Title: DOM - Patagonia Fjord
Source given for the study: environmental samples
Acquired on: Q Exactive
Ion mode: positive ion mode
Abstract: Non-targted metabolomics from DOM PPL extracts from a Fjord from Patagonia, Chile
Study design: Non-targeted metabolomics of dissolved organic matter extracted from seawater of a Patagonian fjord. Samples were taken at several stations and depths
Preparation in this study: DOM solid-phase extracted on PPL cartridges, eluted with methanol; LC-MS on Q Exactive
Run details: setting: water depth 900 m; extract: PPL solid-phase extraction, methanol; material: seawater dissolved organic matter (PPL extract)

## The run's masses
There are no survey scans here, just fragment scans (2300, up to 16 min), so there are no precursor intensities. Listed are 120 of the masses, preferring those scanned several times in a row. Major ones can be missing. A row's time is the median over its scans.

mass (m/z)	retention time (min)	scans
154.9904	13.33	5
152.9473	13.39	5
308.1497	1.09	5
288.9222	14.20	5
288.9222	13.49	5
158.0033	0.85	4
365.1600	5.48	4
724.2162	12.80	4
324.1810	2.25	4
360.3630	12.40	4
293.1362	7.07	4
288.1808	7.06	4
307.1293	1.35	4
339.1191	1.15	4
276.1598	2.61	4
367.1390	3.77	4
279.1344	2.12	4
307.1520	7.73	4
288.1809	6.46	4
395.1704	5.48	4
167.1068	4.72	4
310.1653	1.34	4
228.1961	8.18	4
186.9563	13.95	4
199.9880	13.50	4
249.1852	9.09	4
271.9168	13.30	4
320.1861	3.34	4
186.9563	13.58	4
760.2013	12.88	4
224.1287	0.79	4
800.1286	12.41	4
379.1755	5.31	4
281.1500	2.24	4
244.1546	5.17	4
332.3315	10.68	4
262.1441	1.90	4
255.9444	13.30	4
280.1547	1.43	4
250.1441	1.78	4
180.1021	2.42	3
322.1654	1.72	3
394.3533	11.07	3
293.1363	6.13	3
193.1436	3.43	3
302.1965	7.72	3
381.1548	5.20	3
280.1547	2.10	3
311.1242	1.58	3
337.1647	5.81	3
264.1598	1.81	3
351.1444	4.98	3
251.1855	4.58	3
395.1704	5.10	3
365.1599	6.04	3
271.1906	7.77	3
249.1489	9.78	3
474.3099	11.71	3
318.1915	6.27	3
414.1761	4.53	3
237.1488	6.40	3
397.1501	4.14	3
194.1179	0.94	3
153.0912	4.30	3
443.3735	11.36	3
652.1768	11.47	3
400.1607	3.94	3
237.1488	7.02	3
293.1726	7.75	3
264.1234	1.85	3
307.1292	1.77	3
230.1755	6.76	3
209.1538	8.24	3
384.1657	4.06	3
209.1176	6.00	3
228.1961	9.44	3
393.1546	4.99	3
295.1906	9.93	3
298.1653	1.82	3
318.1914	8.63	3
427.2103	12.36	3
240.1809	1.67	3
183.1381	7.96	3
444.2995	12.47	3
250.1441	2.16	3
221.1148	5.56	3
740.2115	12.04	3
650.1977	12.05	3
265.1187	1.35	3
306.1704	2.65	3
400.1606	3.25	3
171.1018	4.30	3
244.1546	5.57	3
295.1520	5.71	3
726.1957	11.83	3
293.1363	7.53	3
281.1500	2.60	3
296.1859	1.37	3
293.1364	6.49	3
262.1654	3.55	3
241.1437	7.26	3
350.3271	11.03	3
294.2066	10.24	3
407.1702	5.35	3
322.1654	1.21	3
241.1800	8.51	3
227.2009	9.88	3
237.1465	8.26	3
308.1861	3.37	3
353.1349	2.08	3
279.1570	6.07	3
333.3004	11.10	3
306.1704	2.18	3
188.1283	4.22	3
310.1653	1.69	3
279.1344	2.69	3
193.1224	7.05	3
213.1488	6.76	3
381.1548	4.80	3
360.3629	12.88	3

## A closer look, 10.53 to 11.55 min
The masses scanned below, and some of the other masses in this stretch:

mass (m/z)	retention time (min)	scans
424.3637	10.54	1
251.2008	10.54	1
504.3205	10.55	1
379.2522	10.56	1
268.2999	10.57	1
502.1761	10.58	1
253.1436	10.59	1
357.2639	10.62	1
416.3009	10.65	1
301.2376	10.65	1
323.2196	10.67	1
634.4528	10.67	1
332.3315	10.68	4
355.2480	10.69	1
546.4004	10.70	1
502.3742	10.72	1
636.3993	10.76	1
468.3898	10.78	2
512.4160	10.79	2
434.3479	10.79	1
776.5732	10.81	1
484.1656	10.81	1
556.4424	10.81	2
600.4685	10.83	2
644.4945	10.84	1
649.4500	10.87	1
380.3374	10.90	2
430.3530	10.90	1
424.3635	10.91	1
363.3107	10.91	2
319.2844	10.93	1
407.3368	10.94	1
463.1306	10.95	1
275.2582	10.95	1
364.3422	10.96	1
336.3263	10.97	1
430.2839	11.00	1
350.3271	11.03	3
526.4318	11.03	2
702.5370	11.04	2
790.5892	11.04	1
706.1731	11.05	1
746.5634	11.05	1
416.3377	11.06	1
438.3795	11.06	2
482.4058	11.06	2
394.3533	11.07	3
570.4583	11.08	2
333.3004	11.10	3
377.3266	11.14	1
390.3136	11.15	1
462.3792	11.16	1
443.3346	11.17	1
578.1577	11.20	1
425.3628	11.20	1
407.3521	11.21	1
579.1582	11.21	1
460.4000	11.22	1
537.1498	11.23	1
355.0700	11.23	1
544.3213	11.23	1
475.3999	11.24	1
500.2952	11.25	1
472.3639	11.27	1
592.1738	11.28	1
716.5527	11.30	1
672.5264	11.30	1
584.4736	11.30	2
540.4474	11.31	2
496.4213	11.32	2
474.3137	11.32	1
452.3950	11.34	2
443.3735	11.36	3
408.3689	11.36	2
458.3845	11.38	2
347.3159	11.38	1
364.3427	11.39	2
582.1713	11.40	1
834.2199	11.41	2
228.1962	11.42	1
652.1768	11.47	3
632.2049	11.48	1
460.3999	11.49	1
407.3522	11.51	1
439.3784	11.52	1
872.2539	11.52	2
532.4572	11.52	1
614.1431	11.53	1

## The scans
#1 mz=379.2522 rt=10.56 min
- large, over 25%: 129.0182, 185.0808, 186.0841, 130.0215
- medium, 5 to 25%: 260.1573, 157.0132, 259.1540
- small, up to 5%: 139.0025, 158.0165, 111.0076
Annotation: Tentatively Tributyl citrate, CCCCOC(=O)CC(O)(CC(=O)OCCCC)C(=O)OCCCC (C18H32O7, [M+NH4]+). Estimated probability 0.68. Class: Carboxylic acids and derivatives. What was isolated is the M+1 isotope of that ion.

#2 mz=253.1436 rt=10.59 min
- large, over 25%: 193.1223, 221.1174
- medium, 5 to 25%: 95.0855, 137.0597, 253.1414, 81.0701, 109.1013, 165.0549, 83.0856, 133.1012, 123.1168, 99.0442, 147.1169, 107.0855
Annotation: Ion C14H21O4+, likely [M+H]+ of C14H20O4; structure open. Estimated probability 0.93.
Structure candidates for C14H20O4 [M+H]+, most likely first: 0.09 COC(=O)CCC(=O)C1=C(C)C(=O)CCC1(C)C (in silico) | 0.07 COC(=O)C1(C)CC2C(=O)CC1(C)C(=O)C2(C)C | 0.84 not listed

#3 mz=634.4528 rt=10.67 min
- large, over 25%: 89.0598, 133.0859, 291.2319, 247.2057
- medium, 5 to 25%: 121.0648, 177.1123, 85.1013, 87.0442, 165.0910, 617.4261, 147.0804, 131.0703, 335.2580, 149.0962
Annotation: Peaks explained: 133.0859 C6H13O3+, 89.0598 C4H9O2+. Level 2: Nonoxynol-9 | C33H60O10 | [M+NH4]+ | CCCCCCCCCc1ccc(OCCOCCOCCOCCOCCOCCOCCOCCOCCO)cc1. (Phenol ethers)

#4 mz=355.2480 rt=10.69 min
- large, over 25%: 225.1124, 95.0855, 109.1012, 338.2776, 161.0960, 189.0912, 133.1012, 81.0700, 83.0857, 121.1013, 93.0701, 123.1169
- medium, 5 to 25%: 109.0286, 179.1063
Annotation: Best ion formula, uncertain: C20H35O5+. The call may need more than this one scan. Estimated probability 0.61.

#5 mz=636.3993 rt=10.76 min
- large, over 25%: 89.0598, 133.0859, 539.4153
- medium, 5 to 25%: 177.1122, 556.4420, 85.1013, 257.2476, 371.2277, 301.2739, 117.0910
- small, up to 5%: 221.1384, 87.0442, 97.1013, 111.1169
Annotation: Losses from the precursor: SO3 to 556.4420. Fragments: 539.4153 C28H59O9+, 133.0859 C6H13O3+, 89.0598 C4H9O2+. [M+NH4]+ of C28H58O12S; probably CCCCCCCCCCCCOCCOCCOCCOCCOCCOCCOCCOCCOS(=O)(=O)O or a near isomer. Estimated probability 0.72. Class: Organic sulfuric acids and derivatives.

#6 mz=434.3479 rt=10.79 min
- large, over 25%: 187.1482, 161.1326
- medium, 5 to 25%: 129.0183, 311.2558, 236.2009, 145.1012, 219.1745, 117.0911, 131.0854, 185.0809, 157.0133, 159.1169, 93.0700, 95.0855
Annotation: Best ion formula, uncertain: C23H48NO6+. This ion alone may not settle the call. Estimated probability 0.70.

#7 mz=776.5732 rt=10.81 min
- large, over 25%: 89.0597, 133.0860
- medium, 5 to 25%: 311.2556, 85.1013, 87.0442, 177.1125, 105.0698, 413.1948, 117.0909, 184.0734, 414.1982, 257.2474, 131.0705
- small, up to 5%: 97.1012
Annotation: Assigned product ions: 133.0860 C6H13O3+, 89.0597 C4H9O2+, 87.0442 C4H7O2+, 85.1013 C6H13+. Ion C38H82NO14+, likely [M+NH4]+ of C38H78O14; structure open. Estimated probability 0.87. Class: Organooxygen compounds.

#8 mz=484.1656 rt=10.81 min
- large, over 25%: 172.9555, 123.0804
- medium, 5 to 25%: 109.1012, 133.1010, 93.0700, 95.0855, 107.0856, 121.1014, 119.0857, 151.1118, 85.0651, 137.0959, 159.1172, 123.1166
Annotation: Fragments with one fitting formula: 133.1010 C10H13+, 109.1012 C8H13+, 107.0856 C8H11+, 95.0855 C7H11+, 93.0700 C7H9+. Formula candidates: C22H32NO7P2+ 0.12. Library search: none.

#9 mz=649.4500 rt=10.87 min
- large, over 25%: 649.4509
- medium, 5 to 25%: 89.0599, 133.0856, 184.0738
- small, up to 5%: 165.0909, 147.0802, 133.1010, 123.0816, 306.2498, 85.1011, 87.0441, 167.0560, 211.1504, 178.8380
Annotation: Fragments with one fitting formula: 133.1010 C10H13+, 133.0856 C6H13O3+, 89.0599 C4H9O2+, 87.0441 C4H7O2+, 85.1011 C6H13+. No confident formula. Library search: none.

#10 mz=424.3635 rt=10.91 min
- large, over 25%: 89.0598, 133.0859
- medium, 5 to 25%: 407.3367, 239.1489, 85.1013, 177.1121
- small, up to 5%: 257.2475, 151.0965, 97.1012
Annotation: Losses from the precursor: NH3 to 407.3367. Assigned product ions: 407.3367 C22H47O6+, 239.1489 C10H23O6+, 151.0965 C6H15O4+, 85.1013 C6H13+. [M+NH4]+ of C22H46O6; probably Laureth-5, CCCCCCCCCCCCOCCOCCOCCOCCOCCO or a near isomer. Estimated probability 0.82. Class: Organooxygen compounds.

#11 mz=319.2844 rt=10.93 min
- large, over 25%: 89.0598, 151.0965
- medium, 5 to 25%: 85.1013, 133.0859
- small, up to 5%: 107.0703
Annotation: Peaks explained: 151.0965 C6H15O4+, 107.0703 C4H11O3+, 85.1013 C6H13+. [M+H]+, C18H38O4, CCCCCCCCCCCCOCCOCCOCCO, Triethylene Glycol Monododecyl Ether [level 2] Chain, branch and double-bond positions are not determined.

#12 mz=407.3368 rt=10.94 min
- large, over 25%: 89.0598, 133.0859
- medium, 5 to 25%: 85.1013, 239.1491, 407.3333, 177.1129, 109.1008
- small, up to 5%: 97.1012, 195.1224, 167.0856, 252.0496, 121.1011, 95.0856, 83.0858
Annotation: Comes out with scan 10, and the two masses fit one molecule, C22H46O6, as [M+NH4]+ there and [M+H]+ here. Peaks explained: 239.1491 C10H23O6+, 195.1224 C8H19O5+, 97.1012 C7H13+, 85.1013 C6H13+. Formula C22H46O6, ion [M+H]+. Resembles Laureth-5 (CCCCCCCCCCCCOCCOCCOCCOCCOCCO) but not peak for peak; possibly an isomer. Chain isomers are possible. Compound class: Organic oxygen compounds > Organooxygen compounds.

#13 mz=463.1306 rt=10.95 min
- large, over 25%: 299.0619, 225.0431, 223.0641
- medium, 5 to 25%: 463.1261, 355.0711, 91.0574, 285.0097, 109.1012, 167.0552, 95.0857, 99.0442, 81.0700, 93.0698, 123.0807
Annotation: Fragments with one fitting formula: 109.1012 C8H13+, 99.0442 C5H7O2+, 95.0857 C7H11+, 93.0698 C7H9+, 81.0700 C6H9+. No confident formula. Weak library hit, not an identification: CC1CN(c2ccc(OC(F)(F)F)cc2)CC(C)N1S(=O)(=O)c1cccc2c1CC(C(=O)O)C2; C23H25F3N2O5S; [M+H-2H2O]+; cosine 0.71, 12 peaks.

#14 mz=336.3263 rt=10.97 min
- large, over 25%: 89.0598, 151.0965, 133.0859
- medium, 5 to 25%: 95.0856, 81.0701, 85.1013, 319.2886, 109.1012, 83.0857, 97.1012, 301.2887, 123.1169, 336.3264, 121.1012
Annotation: Losses from the precursor: H2O + NH3 to 301.2887. Fragments with one fitting formula: 133.0859 C6H13O3+, 95.0856 C7H11+, 89.0598 C4H9O2+, 85.1013 C6H13+, 81.0701 C6H9+. No confident formula. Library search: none.

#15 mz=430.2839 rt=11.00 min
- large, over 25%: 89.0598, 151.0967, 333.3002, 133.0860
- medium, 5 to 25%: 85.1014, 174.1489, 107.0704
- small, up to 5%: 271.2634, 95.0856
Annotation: Fragment formulas: 151.0967 C6H15O4+, 89.0598 C4H9O2+. [M+NH4]+ of C19H40O7S; probably 2-[2-(2-tridecoxyethoxy)ethoxy]ethyl hydrogen sulfate, CCCCCCCCCCCCCOCCOCCOCCOS(=O)(=O)O or a near isomer. Estimated probability 0.72. Class: Organic sulfuric acids and derivatives.

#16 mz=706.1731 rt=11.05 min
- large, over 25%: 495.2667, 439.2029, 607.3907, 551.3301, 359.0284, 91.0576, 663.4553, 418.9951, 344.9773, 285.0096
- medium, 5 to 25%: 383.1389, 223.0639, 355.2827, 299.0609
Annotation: No confident formula. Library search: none.

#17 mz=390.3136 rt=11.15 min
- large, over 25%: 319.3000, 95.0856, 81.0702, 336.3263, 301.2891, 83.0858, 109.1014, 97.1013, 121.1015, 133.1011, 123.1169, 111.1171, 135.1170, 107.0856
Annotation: Fragments with one fitting formula: 109.1014 C8H13+, 97.1013 C7H13+, 95.0856 C7H11+, 83.0858 C6H11+, 81.0702 C6H9+. No confident formula. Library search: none.

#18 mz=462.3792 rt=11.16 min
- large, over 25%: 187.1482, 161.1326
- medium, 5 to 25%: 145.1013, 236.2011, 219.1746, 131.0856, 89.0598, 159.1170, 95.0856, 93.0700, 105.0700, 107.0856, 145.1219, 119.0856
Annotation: Best ion formula, uncertain: C25H52NO6+. This ion alone may not settle the call. Estimated probability 0.66.

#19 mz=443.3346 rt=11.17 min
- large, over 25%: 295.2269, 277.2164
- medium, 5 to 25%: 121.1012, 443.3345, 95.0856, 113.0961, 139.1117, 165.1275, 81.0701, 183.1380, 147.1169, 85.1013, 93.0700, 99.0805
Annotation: Best ion formula, uncertain: C23H48NaO6+. This ion alone may not settle the call. Estimated probability 0.72.

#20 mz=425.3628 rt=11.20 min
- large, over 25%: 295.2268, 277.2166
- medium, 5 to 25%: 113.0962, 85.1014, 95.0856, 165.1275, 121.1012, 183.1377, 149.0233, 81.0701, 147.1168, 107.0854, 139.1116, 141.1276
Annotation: Best ion formula, uncertain: C26H49O4+. The call may need more than this one scan. Estimated probability 0.60.

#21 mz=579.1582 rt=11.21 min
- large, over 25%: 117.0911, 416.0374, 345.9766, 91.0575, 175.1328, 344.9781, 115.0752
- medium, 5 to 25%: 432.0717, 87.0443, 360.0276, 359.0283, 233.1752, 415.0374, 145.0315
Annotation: Fragments with one fitting formula: 117.0911 C6H13O2+, 115.0752 C6H11O2+, 87.0443 C4H7O2+. Formula candidates: C25H31N4O8S2+ 0.09. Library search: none.

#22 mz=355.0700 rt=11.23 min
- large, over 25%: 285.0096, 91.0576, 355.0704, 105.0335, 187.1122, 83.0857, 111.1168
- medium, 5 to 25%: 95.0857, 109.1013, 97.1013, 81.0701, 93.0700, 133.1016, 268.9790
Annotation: Fragments with one fitting formula: 111.1168 C8H15+, 109.1013 C8H13+, 97.1013 C7H13+, 95.0857 C7H11+, 83.0857 C6H11+. No confident formula. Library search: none.

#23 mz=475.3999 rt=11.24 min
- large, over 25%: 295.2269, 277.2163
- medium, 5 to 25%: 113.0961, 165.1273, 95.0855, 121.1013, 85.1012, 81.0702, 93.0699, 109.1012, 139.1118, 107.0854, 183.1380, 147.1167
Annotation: Fragments with one fitting formula: 165.1273 C11H17O+, 113.0961 C7H13O+, 95.0855 C7H11+, 85.1012 C6H13+, 81.0702 C6H9+. Formula candidates: C27H55O6+ 0.21. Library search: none.

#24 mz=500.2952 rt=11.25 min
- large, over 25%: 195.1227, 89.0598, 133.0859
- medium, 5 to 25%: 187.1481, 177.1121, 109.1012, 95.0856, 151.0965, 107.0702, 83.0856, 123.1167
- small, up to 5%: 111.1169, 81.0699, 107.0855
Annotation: Fragments with one fitting formula: 151.0965 C6H15O4+, 133.0859 C6H13O3+, 109.1012 C8H13+, 95.0856 C7H11+, 89.0598 C4H9O2+. No confident formula. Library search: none.

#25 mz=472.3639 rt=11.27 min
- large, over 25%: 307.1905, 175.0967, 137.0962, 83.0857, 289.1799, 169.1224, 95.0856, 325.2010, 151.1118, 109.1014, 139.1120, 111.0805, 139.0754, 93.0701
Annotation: Formula candidates: C26H50NO6+ 0.59. Assuming C26H50NO6+: peaks explained: 175.0967 C8H15O4+, 169.1224 C10H17O2+, 137.0962 C9H13O+, 83.0857 C6H11+. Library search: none.

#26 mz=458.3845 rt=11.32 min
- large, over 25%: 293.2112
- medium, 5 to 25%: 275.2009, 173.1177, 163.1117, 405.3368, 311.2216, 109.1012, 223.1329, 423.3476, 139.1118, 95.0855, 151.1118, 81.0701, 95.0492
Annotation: Fragments with one fitting formula: 173.1177 C9H17O3+, 163.1117 C11H15O+, 139.1118 C9H15O+, 109.1012 C8H13+, 95.0855 C7H11+. Formula candidates: C26H52NO5+ 0.49. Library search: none.

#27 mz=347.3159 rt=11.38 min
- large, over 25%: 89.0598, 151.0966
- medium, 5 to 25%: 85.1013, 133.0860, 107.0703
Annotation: [M+H]+ of C20H42O4; probably 2-[2-(2-tetradecoxyethoxy)ethoxy]ethanol, CCCCCCCCCCCCCCOCCOCCOCCO or a near isomer. Estimated probability 0.72. Class: Organooxygen compounds.

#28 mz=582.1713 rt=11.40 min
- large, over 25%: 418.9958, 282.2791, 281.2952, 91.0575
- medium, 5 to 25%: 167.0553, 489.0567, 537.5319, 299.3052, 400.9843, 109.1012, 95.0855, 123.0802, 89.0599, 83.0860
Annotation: Fragments with one fitting formula: 109.1012 C8H13+, 95.0855 C7H11+, 89.0599 C4H9O2+, 83.0860 C6H11+. No confident formula. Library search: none.

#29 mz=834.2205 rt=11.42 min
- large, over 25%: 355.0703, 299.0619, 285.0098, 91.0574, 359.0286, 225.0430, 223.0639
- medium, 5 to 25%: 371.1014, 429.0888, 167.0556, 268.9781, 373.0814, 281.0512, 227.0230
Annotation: Likely siloxane background ion. Estimated probability 0.95.

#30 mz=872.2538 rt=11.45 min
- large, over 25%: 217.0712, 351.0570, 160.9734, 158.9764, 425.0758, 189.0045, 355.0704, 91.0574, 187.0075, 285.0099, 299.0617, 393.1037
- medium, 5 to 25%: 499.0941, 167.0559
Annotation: Fragments with one fitting formula: 167.0559 C6H7N4O2+. No confident formula. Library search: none.

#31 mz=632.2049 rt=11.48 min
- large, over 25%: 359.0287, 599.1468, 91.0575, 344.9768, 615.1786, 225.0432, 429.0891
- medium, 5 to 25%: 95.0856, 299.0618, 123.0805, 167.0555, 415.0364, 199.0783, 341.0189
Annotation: Losses from the precursor: NH3 to 615.1786. Fragments with one fitting formula: 95.0856 C7H11+. No confident formula. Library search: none.

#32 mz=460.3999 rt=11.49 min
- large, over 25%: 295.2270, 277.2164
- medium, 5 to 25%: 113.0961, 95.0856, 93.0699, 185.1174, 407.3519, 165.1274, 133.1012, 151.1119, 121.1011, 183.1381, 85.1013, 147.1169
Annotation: Best ion formula, uncertain: C26H54NO5+. This ion alone may not settle the call. Much of the strong signal is not assigned to this ion.

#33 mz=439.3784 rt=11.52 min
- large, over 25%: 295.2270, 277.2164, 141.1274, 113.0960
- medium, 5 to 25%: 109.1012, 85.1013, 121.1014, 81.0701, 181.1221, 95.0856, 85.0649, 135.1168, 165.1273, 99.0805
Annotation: Assigned product ions: 295.2270 C18H31O3+, 141.1274 C9H17O+, 113.0960 C7H13O+. Best ion formula, uncertain: C27H51O4+. Estimated probability 0.65.

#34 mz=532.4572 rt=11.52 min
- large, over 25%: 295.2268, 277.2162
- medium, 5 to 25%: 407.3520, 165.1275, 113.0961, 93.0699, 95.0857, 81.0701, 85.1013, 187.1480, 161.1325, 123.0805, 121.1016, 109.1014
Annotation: Formula candidates: C30H62NO6+ 0.61. If right, neutral C30H58O6, [M+NH4]+. Assuming C30H62NO6+: assigned ions: 277.2162 C18H29O2+, 165.1275 C11H17O+, 113.0961 C7H13O+. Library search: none.

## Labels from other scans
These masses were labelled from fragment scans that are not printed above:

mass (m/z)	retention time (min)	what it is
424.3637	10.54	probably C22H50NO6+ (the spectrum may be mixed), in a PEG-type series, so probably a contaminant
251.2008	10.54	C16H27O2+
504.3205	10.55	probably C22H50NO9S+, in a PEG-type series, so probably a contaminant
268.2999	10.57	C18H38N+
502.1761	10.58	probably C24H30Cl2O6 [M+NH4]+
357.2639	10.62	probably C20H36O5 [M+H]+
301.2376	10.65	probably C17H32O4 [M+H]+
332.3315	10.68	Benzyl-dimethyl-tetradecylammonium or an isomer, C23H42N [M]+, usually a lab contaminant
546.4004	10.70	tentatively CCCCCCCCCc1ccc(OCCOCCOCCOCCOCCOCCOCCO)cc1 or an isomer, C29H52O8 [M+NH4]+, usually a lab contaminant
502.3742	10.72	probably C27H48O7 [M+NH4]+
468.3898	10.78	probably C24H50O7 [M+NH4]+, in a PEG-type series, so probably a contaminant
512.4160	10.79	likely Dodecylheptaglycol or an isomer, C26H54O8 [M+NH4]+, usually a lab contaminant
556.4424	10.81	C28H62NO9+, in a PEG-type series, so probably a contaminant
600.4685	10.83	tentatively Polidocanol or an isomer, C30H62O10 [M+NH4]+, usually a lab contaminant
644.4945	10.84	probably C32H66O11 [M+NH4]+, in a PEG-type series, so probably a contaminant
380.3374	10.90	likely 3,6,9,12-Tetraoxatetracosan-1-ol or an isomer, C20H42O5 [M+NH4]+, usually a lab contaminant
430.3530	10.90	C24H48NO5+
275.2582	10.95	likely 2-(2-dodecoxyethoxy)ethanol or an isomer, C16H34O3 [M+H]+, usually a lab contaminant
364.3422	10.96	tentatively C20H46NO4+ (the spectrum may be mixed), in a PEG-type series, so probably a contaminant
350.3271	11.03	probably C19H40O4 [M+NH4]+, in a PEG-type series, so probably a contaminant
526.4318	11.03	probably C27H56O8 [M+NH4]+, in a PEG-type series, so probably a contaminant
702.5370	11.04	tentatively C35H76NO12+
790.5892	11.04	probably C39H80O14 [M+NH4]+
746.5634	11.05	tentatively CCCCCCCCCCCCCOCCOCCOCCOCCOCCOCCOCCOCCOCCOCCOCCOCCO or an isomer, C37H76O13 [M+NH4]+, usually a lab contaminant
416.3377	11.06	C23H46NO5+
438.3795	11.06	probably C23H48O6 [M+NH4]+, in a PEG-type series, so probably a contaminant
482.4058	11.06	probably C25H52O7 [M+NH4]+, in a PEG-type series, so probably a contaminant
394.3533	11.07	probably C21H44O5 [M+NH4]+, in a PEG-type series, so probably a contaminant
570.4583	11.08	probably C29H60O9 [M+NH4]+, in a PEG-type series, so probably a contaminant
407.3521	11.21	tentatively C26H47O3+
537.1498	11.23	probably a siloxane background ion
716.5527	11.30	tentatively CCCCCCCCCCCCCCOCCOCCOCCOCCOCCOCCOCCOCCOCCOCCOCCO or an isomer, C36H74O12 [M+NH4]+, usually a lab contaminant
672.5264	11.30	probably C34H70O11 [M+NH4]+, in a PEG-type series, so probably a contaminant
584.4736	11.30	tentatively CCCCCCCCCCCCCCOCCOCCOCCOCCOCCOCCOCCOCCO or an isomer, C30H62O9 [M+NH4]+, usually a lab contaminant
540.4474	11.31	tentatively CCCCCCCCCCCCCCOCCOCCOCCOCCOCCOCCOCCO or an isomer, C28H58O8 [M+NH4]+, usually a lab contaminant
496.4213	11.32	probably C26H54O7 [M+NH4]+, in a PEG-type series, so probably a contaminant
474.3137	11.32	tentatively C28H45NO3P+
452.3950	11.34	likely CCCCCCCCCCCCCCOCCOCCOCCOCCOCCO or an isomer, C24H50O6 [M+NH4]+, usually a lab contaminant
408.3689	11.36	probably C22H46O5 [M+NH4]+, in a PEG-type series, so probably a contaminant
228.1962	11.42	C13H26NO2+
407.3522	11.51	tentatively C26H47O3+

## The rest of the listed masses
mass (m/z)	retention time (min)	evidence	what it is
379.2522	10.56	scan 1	perhaps an isotope peak of C18H36NO7+
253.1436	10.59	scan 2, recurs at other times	probably C14H20O4 [M+H]+ (perhaps background, or a peak's tail)
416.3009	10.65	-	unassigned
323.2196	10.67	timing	probably [M+Na]+ of the molecule that gives 301.2376 (C17H32O4)
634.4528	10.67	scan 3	putatively Nonoxynol-9, C33H60O10 [M+NH4]+, usually a lab contaminant
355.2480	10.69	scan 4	tentatively C20H35O5+
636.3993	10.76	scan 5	likely CCCCCCCCCCCCOCCOCCOCCOCCOCCOCCOCCOCCOS(=O)(=O)O or an isomer, C28H58O12S [M+NH4]+, usually a lab contaminant
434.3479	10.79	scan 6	tentatively C23H48NO6+
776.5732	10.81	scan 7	probably C38H78O14 [M+NH4]+, in a PEG-type series, so probably a contaminant
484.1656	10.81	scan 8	unassigned
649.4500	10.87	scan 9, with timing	probably [M+Na]+ of the molecule that gives 644.4945 (C32H66O11), in a PEG-type series, so probably a contaminant
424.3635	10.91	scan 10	likely Laureth-5 or an isomer, C22H46O6 [M+NH4]+, usually a lab contaminant
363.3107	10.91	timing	probably [M+H]+ of the molecule that gives 380.3374 (likely 3,6,9,12-Tetraoxatetracosan-1-ol or an isomer), usually a lab contaminant
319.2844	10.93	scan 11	putatively Triethylene Glycol Monododecyl Ether or an isomer, C18H38O4 [M+H]+, usually a lab contaminant
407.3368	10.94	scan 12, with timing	probably [M+H]+ of the molecule that gives 424.3635 (likely Laureth-5 or an isomer), usually a lab contaminant
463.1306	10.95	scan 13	unassigned
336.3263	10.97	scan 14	unassigned
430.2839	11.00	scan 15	likely 2-[2-(2-tridecoxyethoxy)ethoxy]ethyl hydrogen sulfate or an isomer, C19H40O7S [M+NH4]+, usually a lab contaminant
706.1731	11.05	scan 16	unassigned
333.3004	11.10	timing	probably [M+H]+ of the molecule that gives 350.3271 (C19H40O4), in a PEG-type series, so probably a contaminant
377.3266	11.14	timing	probably [M+H]+ of the molecule that gives 394.3533 (C21H44O5), in a PEG-type series, so probably a contaminant
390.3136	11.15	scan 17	unassigned
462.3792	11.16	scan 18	tentatively C25H52NO6+
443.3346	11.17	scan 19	tentatively C23H48NaO6+
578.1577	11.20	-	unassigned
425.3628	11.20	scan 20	tentatively C26H49O4+
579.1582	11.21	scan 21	unassigned
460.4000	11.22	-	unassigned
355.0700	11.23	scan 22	unassigned
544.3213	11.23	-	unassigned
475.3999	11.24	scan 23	unassigned
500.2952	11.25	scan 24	unassigned
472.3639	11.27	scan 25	unassigned
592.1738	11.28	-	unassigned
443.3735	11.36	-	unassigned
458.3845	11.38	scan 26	unassigned
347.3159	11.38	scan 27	likely 2-[2-(2-tetradecoxyethoxy)ethoxy]ethanol or an isomer, C20H42O4 [M+H]+, usually a lab contaminant
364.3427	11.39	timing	probably [M+NH4]+ of the molecule that gives 347.3159 (likely 2-[2-(2-tetradecoxyethoxy)ethoxy]ethanol or an isomer), usually a lab contaminant
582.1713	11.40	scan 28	unassigned
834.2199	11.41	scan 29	probably a siloxane background ion
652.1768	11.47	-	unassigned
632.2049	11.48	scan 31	unassigned
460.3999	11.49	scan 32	tentatively C26H54NO5+ (the spectrum may be mixed)
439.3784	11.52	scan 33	tentatively C27H51O4+
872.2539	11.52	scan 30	unassigned
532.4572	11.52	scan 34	unassigned
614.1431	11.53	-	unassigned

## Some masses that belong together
- At 10.65 min, 2 masses probably come from one molecule, C17H32O4: 301.2376 [M+H]+ and 323.2196 [M+Na]+.
- At 10.84 min, 2 masses probably come from one molecule, C32H66O11, in a PEG-type series, so probably a contaminant: 644.4945 [M+NH4]+ and 649.4500 [M+Na]+.
- At 10.90 min, 2 masses probably come from one molecule, likely 3,6,9,12-Tetraoxatetracosan-1-ol or an isomer (C20H42O5), usually a lab contaminant: 380.3374 [M+NH4]+ and 363.3107 [M+H]+.
- At 10.91 min, 2 masses probably come from one molecule, likely Laureth-5 or an isomer (C22H46O6), usually a lab contaminant: 424.3635 [M+NH4]+ and 407.3368 [M+H]+.
- At 11.03 min, 2 masses probably come from one molecule, C19H40O4, in a PEG-type series, so probably a contaminant: 350.3271 [M+NH4]+ and 333.3004 [M+H]+.
- At 11.07 min, 2 masses probably come from one molecule, C21H44O5, in a PEG-type series, so probably a contaminant: 394.3533 [M+NH4]+ and 377.3266 [M+H]+.
- At 11.38 min, 2 masses probably come from one molecule, likely 2-[2-(2-tetradecoxyethoxy)ethoxy]ethanol or an isomer (C20H42O4), usually a lab contaminant: 347.3159 [M+H]+ and 364.3427 [M+NH4]+.